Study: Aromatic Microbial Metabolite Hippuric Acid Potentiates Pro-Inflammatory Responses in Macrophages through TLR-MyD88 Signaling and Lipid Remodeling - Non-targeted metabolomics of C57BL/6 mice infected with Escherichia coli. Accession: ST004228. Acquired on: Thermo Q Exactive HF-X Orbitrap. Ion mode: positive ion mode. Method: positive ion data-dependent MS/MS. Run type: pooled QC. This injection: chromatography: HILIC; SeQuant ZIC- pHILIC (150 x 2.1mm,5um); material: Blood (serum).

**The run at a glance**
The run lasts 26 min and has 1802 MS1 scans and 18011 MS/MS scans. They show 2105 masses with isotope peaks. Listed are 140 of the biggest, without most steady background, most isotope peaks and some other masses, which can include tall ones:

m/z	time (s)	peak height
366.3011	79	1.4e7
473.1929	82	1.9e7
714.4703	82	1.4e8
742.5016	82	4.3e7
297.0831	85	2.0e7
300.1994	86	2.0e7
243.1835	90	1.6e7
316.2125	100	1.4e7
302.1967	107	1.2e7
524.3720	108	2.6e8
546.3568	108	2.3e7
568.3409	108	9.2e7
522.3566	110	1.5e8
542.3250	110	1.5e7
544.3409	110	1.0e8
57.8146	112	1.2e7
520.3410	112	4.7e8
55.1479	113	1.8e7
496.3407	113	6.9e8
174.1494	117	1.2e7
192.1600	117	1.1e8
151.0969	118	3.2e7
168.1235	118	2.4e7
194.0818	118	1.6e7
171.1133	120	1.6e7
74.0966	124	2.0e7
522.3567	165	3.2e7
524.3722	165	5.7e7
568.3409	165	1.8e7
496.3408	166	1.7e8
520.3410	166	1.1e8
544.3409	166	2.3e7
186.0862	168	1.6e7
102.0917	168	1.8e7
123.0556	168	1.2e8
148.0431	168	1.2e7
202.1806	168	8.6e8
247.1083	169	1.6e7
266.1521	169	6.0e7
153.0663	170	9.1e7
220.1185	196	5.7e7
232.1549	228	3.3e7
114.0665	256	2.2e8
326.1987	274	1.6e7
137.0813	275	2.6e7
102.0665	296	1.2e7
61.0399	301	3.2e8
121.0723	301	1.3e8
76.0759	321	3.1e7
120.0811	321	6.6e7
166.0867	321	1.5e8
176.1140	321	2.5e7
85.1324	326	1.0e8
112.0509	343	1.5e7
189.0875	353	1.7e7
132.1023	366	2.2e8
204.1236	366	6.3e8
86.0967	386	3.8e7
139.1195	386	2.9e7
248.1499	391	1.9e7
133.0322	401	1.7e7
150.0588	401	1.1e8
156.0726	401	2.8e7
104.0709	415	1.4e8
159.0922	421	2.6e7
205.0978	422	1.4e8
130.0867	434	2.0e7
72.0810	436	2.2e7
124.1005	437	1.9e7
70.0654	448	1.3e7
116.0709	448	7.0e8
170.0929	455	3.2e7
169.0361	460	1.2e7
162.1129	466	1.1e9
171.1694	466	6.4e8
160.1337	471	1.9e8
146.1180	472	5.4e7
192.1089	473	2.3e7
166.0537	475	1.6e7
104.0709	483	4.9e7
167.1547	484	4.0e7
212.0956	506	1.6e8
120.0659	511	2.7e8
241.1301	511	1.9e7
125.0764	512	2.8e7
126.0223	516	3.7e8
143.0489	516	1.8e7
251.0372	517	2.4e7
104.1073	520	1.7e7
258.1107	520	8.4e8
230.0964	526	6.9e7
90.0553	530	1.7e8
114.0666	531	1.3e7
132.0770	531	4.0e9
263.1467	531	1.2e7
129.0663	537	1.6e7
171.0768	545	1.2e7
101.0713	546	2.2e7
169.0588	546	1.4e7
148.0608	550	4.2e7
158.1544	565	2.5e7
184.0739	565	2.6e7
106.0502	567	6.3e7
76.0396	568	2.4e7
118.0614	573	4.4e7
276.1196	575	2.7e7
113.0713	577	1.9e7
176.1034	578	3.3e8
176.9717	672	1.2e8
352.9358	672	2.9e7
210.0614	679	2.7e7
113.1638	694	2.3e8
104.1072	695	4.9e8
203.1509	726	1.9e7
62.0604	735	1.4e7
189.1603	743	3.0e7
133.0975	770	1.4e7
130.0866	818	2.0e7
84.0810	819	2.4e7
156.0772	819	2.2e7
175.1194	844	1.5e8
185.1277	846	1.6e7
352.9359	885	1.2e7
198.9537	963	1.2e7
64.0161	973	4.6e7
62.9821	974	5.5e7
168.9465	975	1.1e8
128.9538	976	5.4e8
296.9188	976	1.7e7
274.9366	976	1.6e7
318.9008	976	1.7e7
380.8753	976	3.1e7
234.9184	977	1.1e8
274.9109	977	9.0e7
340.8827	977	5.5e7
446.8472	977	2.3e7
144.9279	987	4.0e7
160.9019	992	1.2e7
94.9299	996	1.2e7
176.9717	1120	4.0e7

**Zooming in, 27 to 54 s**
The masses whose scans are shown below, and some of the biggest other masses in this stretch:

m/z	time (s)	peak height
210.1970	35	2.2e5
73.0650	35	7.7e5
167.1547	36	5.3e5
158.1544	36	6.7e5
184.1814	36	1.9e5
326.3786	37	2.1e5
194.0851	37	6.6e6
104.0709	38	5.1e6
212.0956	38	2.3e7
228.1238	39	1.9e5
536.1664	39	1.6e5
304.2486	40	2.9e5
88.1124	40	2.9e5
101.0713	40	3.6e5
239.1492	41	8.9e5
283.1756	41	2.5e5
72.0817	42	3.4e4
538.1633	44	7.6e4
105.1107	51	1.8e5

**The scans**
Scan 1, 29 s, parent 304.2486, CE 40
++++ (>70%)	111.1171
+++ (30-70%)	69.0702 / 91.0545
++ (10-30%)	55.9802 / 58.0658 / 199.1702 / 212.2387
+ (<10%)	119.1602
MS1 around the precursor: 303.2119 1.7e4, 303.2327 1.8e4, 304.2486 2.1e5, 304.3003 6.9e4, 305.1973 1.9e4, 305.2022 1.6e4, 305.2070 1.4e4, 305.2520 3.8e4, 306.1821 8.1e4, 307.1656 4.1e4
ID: Ion formula C16H34NO4+; adduct and structure open.
Annotated peaks: 69.0702 C5H9+; 91.0545 C7H7+; 111.1171 C8H15+; 199.1702 C12H23O2+; 212.2387 C14H30N+ (C2H4O4 lost)

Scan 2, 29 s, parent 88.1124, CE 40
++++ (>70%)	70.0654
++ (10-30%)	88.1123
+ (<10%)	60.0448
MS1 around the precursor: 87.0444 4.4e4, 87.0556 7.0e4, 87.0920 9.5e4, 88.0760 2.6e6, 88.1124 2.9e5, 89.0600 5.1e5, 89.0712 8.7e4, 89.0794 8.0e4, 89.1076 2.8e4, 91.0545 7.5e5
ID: Best ion formula, uncertain: C5H14N+. The spectrum may be mixed.

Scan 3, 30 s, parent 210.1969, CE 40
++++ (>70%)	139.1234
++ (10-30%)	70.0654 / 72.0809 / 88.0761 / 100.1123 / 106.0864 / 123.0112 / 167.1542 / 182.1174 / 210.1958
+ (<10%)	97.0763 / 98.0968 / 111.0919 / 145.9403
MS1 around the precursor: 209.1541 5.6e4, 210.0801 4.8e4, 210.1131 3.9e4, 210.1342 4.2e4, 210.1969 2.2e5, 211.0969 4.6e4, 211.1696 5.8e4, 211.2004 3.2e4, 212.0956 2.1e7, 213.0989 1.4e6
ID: Best ion formula, uncertain: C12H24N3+.
Annotated peaks: 70.0654 C4H8N+; 72.0809 C4H10N+; 97.0763 C5H9N2+; 98.0968 C6H12N+; 100.1123 C6H14N+; 111.0919 C6H11N2+ (C6H13N lost); 139.1234 C8H15N2+ (C4H9N lost); 167.1542 C10H19N2+ (C2H5N lost); 210.1958 C12H24N3+ precursor

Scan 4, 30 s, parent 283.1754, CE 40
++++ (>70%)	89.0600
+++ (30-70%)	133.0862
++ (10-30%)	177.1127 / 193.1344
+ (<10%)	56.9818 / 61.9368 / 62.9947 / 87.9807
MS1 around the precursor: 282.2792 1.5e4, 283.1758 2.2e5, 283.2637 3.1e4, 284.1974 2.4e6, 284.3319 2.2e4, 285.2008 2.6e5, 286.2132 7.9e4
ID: Likely Hexaethylene glycol, OCCOCCOCCOCCOCCOCCO or a close isomer (C12H26O7, [M+H]+).
Annotated peaks: 89.0600 C4H9O2+; 133.0862 C6H13O3+; 177.1127 C8H17O4+
Ranked candidates for C12H26O7 [M+H]+: Hexaethylene glycol, OCCOCCOCCOCCOCCOCCO: 0.40; none of these: 0.60

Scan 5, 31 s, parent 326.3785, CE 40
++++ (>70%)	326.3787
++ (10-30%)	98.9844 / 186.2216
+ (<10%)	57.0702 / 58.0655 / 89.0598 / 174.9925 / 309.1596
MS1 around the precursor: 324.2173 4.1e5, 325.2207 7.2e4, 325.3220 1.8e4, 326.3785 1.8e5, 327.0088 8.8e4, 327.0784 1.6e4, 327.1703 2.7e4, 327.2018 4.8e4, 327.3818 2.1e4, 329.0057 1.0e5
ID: Ion formula C22H48N+; adduct and structure open.

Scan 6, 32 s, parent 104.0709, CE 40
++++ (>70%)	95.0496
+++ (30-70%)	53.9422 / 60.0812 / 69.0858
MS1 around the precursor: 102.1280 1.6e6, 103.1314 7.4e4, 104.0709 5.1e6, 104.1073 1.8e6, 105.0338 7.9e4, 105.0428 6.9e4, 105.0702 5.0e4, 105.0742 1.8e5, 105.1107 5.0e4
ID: Ion C4H10NO2+, likely [M+H]+ of C4H9NO2; structure open. Much of the strong signal is not assigned to this ion.

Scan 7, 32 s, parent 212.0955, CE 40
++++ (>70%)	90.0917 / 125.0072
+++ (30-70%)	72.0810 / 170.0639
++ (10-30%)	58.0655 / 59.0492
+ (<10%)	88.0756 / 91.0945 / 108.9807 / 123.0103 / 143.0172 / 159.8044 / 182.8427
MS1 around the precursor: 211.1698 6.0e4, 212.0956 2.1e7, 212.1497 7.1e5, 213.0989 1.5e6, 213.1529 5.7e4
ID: Ion C7H18NO4S+, likely [M+H]+ of C7H17NO4S; structure open. Likely class: Organic sulfonic acids and derivatives.
Annotated peaks: 58.0655 C3H8N+; 59.0492 C3H7O+; 72.0810 C4H10N+; 88.0756 C4H10NO+; 90.0917 C4H12NO+
Ranked candidates for C7H17NO4S [M+H]+: C[N+](C)(CCO)CCCS(=O)(=O)[O-]: 0.34; CCN(CCO)CCCS(=O)(=O)O (in silico): 0.04; none of these: 0.62

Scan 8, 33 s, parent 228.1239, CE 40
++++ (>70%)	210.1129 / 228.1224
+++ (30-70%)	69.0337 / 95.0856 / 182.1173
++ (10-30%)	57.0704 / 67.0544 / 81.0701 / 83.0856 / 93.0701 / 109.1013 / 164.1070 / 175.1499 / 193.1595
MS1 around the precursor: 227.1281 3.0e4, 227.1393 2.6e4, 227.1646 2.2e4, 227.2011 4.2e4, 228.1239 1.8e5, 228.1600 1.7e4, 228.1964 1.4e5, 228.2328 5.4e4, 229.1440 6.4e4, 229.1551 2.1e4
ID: Ion formula C11H18NO4+; adduct and structure open.
Annotated peaks: 57.0704 C4H9+; 67.0544 C5H7+; 69.0337 C4H5O+; 81.0701 C6H9+; 83.0856 C6H11+; 93.0701 C7H9+; 95.0856 C7H11+; 109.1013 C8H13+; 164.1070 C10H14NO+ (CH2O2 + H2O lost); 182.1173 C10H16NO2+ (CH2O2 lost); 210.1129 C11H16NO3+ (H2O lost); 228.1224 C11H18NO4+ precursor

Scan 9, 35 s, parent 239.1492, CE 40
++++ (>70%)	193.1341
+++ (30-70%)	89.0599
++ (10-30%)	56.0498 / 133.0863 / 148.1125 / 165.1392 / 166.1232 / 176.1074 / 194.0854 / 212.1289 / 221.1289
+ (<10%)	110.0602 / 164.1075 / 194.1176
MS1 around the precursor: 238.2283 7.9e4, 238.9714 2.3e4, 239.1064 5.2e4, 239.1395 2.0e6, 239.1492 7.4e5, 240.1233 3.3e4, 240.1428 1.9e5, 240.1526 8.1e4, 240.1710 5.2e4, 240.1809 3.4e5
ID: By mass alone: 166.1232 C10H16NO+, 165.1392 C10H17N2+, 164.1075 C10H14NO+, 133.0863 C6H13O3+, 110.0602 C6H8NO+, 89.0599 C4H9O2+, 56.0498 C3H6N+. Often a marker: 133.0863 (polyethylene glycol unit), 89.0599 (polyethylene glycol unit); isomers are possible. The spectrum may be mixed.

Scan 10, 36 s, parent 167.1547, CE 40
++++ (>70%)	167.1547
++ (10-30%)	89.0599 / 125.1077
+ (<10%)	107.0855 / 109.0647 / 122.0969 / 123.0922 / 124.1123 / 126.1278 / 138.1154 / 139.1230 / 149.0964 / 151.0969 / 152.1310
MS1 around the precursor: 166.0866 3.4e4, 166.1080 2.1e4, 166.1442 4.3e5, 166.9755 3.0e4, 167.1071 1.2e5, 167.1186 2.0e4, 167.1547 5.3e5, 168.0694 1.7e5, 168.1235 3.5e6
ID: Ion formula C10H19N2+; adduct and structure open.
Annotated peaks: 107.0855 C8H11+ (C2H8N2 lost); 122.0969 C8H12N+ (C2H7N lost); 123.0922 C7H11N2+ (C3H8 lost); 124.1123 C8H14N+ (C2H5N lost); 125.1077 C7H13N2+ (C3H6 lost); 126.1278 C8H16N+ (C2H3N lost); 139.1230 C8H15N2+ (C2H4 lost); 167.1547 C10H19N2+ precursor

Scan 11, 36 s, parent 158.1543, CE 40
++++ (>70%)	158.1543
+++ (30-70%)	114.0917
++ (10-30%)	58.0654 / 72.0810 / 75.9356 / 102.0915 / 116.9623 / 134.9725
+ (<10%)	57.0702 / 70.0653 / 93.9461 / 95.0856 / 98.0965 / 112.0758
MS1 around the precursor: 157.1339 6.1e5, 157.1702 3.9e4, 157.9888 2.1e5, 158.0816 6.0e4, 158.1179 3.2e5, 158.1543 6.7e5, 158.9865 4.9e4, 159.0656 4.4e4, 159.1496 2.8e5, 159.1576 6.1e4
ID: Ion C9H20NO+, likely [M+H]+ of C9H19NO; structure open. The spectrum may be mixed.
Annotated peaks: 57.0702 C4H9+; 58.0654 C3H8N+; 70.0653 C4H8N+ (C5H12O lost); 72.0810 C4H10N+ (C5H10O lost); 95.0856 C7H11+; 98.0965 C6H12N+ (C3H8O lost); 102.0915 C5H12NO+ (C4H8 lost); 114.0917 C6H12NO+ (C3H8 lost); 158.1543 C9H20NO+ precursor

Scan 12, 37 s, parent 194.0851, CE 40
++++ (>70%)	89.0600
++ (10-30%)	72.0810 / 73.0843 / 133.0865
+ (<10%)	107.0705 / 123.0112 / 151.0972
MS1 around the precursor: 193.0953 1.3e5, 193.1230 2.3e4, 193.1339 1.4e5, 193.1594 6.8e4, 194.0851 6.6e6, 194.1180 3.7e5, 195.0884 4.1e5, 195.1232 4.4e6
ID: Ion formula C7H16NO3S+; adduct and structure open.
Annotated peaks: 72.0810 C4H10N+; 89.0600 C4H9O2+; 107.0705 C4H11O3+ (C3H5NS lost); 123.0112 C3H7O3S+ (C4H9N lost); 133.0865 C6H13O3+ (CH3NS lost)

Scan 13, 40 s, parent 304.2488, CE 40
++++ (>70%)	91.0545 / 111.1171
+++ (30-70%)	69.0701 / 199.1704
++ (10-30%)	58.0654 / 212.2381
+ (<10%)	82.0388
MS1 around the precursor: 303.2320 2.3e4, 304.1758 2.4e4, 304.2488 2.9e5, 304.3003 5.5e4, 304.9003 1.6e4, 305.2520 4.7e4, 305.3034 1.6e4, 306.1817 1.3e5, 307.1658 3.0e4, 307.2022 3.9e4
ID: Ion formula C16H34NO4+; adduct and structure open.
Annotated peaks: 69.0701 C5H9+; 91.0545 C7H7+; 111.1171 C8H15+; 199.1704 C12H23O2+; 212.2381 C14H30N+ (C2H4O4 lost)

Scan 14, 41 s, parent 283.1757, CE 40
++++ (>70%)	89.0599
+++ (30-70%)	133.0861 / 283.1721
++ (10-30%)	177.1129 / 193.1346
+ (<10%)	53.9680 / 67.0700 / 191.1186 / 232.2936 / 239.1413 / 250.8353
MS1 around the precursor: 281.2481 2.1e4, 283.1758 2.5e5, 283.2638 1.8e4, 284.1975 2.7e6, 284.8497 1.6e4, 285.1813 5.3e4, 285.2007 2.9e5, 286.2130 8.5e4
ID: [M+H]+ of C12H26O7: Hexaethylene glycol, OCCOCCOCCOCCOCCOCCO, or an isomer much like it.
Annotated peaks: 89.0599 C4H9O2+; 133.0861 C6H13O3+; 177.1129 C8H17O4+
Ranked candidates for C12H26O7 [M+H]+: Hexaethylene glycol, OCCOCCOCCOCCOCCOCCO: 0.46; none of these: 0.54

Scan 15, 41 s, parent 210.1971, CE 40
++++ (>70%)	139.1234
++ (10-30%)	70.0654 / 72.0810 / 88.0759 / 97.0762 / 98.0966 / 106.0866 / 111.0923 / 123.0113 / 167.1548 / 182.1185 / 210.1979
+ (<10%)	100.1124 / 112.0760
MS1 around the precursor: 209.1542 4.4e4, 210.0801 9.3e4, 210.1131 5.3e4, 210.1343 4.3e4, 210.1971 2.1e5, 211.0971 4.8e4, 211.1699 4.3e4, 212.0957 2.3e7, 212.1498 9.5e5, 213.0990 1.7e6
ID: Best ion formula, uncertain: C12H24N3+.
Annotated peaks: 70.0654 C4H8N+; 72.0810 C4H10N+; 97.0762 C5H9N2+; 98.0966 C6H12N+; 100.1124 C6H14N+; 111.0923 C6H11N2+ (C6H13N lost); 139.1234 C8H15N2+ (C4H9N lost); 167.1548 C10H19N2+ (C2H5N lost); 210.1979 C12H24N3+ precursor

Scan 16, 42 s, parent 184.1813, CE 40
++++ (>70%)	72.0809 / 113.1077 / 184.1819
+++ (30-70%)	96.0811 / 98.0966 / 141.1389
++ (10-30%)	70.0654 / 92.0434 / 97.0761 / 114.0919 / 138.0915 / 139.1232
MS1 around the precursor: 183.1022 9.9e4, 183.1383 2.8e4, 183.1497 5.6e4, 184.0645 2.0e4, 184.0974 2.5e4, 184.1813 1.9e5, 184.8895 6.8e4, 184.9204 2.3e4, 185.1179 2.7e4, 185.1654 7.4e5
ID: Ion formula C10H22N3+; adduct and structure open.
Annotated peaks: 70.0654 C4H8N+; 72.0809 C4H10N+; 96.0811 C6H10N+ (C4H12N2 lost); 97.0761 C5H9N2+ (C5H13N lost); 98.0966 C6H12N+ (C4H10N2 lost); 113.1077 C6H13N2+ (C4H9N lost); 139.1232 C8H15N2+ (C2H7N lost); 141.1389 C8H17N2+ (C2H5N lost); 184.1819 C10H22N3+ precursor
Ranked candidates for C10H21N3 [M+H]+: N'-(3,4,5,6-tetrahydro-2H-azepin-7-yl)butane-1,4-diamine, NCCCCNC1=NCCCCC1: 0.17; none of these: 0.83

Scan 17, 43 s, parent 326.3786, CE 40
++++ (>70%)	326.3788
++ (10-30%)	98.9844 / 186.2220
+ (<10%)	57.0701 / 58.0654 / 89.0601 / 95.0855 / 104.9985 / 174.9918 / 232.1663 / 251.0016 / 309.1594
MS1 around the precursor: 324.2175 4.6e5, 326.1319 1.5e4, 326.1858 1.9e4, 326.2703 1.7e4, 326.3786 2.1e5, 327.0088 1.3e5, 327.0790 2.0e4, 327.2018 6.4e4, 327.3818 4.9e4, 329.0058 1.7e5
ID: Ion formula C22H48N+; adduct and structure open.

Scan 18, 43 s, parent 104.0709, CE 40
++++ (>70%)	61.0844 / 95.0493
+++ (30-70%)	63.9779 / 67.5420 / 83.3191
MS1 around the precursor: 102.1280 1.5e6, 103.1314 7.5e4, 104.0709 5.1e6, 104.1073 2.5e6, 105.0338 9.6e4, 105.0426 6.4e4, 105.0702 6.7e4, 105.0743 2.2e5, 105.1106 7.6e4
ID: Ion formula C4H10NO2+; adduct and structure open. Much of the strong signal is not assigned to this ion.

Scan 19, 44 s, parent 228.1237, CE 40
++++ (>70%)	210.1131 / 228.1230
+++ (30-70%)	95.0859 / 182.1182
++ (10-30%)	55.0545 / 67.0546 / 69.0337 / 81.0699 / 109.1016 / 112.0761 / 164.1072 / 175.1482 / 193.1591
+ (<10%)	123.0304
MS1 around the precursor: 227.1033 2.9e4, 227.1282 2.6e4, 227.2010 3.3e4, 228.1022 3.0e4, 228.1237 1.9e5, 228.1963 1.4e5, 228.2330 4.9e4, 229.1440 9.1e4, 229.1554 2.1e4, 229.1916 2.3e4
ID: Ion formula C11H18NO4+; adduct and structure open.
Annotated peaks: 55.0545 C4H7+; 67.0546 C5H7+; 69.0337 C4H5O+; 81.0699 C6H9+; 95.0859 C7H11+; 109.1016 C8H13+; 112.0761 C6H10NO+; 164.1072 C10H14NO+ (CH2O2 + H2O lost); 182.1182 C10H16NO2+ (CH2O2 lost); 210.1131 C11H16NO3+ (H2O lost); 228.1230 C11H18NO4+ precursor

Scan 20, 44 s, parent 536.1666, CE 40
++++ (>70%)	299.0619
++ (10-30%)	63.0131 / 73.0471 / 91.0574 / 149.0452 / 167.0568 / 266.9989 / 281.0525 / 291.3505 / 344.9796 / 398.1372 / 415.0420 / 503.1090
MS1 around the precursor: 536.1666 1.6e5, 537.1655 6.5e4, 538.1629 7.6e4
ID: By mass alone: 167.0568 C6H7N4O2+, 149.0452 C5H9O5+.

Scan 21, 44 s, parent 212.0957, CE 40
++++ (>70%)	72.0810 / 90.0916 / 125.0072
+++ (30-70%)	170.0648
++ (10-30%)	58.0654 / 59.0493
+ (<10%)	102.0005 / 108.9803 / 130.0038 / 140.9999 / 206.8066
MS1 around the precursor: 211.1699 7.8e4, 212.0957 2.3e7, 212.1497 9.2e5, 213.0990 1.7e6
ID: Ion C7H18NO4S+, likely [M+H]+ of C7H17NO4S; structure open.
Annotated peaks: 58.0654 C3H8N+; 59.0493 C3H7O+; 72.0810 C4H10N+; 90.0916 C4H12NO+; 102.0005 C3H4NOS+
Ranked candidates for C7H17NO4S [M+H]+: C[N+](C)(CCO)CCCS(=O)(=O)[O-]: 0.34; CCN(CCO)CCCS(=O)(=O)O (in silico): 0.04; none of these: 0.62

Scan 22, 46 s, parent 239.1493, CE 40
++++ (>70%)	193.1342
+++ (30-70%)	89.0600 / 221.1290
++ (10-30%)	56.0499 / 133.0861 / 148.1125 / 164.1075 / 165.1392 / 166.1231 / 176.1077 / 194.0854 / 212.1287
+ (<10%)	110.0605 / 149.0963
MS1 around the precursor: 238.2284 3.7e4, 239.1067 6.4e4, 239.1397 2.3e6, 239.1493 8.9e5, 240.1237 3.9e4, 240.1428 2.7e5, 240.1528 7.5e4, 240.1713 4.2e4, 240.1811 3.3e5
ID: By mass alone: 166.1231 C10H16NO+, 165.1392 C10H17N2+, 164.1075 C10H14NO+, 133.0861 C6H13O3+, 110.0605 C6H8NO+, 89.0600 C4H9O2+, 56.0499 C3H6N+. Often a marker: 133.0861 (polyethylene glycol unit), 89.0600 (polyethylene glycol unit); isomers are possible. The spectrum may be mixed.

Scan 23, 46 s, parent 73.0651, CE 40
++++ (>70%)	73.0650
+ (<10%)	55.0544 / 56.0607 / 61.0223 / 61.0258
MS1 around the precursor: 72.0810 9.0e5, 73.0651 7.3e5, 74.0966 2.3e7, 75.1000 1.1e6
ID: Ion formula C4H9O+; adduct and structure open. Possibly formed in the source.

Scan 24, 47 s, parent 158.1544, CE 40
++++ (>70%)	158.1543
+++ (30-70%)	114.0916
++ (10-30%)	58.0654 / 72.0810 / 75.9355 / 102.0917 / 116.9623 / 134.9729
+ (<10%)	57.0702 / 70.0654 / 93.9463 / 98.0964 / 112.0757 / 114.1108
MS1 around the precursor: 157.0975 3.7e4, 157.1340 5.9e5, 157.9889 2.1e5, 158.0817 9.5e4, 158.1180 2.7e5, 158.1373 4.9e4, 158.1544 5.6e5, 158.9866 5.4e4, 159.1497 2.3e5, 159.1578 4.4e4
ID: Ion C9H20NO+, likely [M+H]+ of C9H19NO; structure open. The spectrum may be mixed.
Annotated peaks: 57.0702 C4H9+; 58.0654 C3H8N+; 70.0654 C4H8N+ (C5H12O lost); 72.0810 C4H10N+ (C5H10O lost); 98.0964 C6H12N+ (C3H8O lost); 102.0917 C5H12NO+ (C4H8 lost); 114.0916 C6H12NO+ (C3H8 lost); 158.1543 C9H20NO+ precursor

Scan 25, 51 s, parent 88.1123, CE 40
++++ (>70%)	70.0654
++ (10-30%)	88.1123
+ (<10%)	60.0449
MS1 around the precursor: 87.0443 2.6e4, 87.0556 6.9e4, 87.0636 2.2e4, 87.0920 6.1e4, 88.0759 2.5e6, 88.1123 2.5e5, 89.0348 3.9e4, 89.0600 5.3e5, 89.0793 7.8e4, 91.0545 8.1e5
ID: Ion formula C5H14N+; adduct and structure open. The spectrum may be mixed.

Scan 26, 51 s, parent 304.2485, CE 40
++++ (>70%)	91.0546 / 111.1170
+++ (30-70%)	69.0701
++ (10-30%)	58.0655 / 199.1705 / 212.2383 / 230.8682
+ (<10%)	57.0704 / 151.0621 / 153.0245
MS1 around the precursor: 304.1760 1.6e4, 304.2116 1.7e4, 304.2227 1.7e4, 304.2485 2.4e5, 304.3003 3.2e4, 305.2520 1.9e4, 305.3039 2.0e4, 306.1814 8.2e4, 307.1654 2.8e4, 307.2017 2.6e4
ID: Ion formula C16H34NO4+; adduct and structure open. Likely class: Carboxylic acids and derivatives.
Annotated peaks: 57.0704 C4H9+; 69.0701 C5H9+; 91.0546 C7H7+; 111.1170 C8H15+; 199.1705 C12H23O2+; 212.2383 C14H30N+ (C2H4O4 lost)

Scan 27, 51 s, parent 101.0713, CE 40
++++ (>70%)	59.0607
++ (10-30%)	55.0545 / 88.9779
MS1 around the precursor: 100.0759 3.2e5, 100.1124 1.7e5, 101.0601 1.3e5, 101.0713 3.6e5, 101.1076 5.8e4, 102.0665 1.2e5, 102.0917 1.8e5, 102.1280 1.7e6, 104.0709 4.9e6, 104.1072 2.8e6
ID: Ion C4H9N2O+, likely [M+H]+ of C4H8N2O; structure open.
Annotated peaks: 59.0607 C2H7N2+ (C2H2O lost)
Ranked candidates for C4H8N2O [M+H]+: N-Nitrosopyrrolidine (NPYR), O=NN1CCCC1: 0.11; none of these: 0.89

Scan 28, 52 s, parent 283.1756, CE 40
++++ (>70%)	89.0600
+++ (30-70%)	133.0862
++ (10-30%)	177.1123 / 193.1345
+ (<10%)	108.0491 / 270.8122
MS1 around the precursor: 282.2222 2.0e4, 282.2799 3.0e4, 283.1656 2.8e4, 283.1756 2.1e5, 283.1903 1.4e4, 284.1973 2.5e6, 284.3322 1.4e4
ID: Likely Hexaethylene glycol, OCCOCCOCCOCCOCCOCCO or a close isomer (C12H26O7, [M+H]+).
Annotated peaks: 89.0600 C4H9O2+; 133.0862 C6H13O3+; 177.1123 C8H17O4+
Ranked candidates for C12H26O7 [M+H]+: Hexaethylene glycol, OCCOCCOCCOCCOCCOCCO: 0.41; none of these: 0.59

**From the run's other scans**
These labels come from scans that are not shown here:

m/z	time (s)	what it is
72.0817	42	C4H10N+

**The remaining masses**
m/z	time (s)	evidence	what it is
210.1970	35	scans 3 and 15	tentatively C12H24N3+
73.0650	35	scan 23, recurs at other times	probably C4H9O+ (perhaps background, or a peak's tail)
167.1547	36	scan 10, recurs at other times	C10H19N2+ (perhaps background, or a peak's tail)
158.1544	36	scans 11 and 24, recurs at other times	probably C9H19NO [M+H]+ (the spectrum may be mixed) (perhaps background, or a peak's tail)
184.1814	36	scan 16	C10H22N3+
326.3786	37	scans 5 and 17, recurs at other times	probably C22H48N+ (perhaps background, or a peak's tail)
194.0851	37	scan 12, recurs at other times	C7H16NO3S+ (perhaps background, or a peak's tail)
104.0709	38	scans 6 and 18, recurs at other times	probably C4H9NO2 [M+H]+ (the spectrum may be mixed) (perhaps background, or a peak's tail)
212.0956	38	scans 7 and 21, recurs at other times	probably C7H17NO4S [M+H]+ (perhaps background, or a peak's tail)
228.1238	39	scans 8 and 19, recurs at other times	C11H18NO4+ (perhaps background, or a peak's tail)
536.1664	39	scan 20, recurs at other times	no label (perhaps background, or a peak's tail)
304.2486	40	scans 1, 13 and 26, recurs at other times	C16H34NO4+ (perhaps background, or a peak's tail)
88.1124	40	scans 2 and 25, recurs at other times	tentatively C5H14N+ (the spectrum may be mixed) (perhaps background, or a peak's tail)
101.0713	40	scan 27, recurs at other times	probably C4H8N2O [M+H]+ (perhaps background, or a peak's tail)
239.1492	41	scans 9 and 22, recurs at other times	no label (perhaps background, or a peak's tail)
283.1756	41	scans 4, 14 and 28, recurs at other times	likely Hexaethylene glycol or an isomer, C12H26O7 [M+H]+, usually a lab contaminant (perhaps background, or a peak's tail)
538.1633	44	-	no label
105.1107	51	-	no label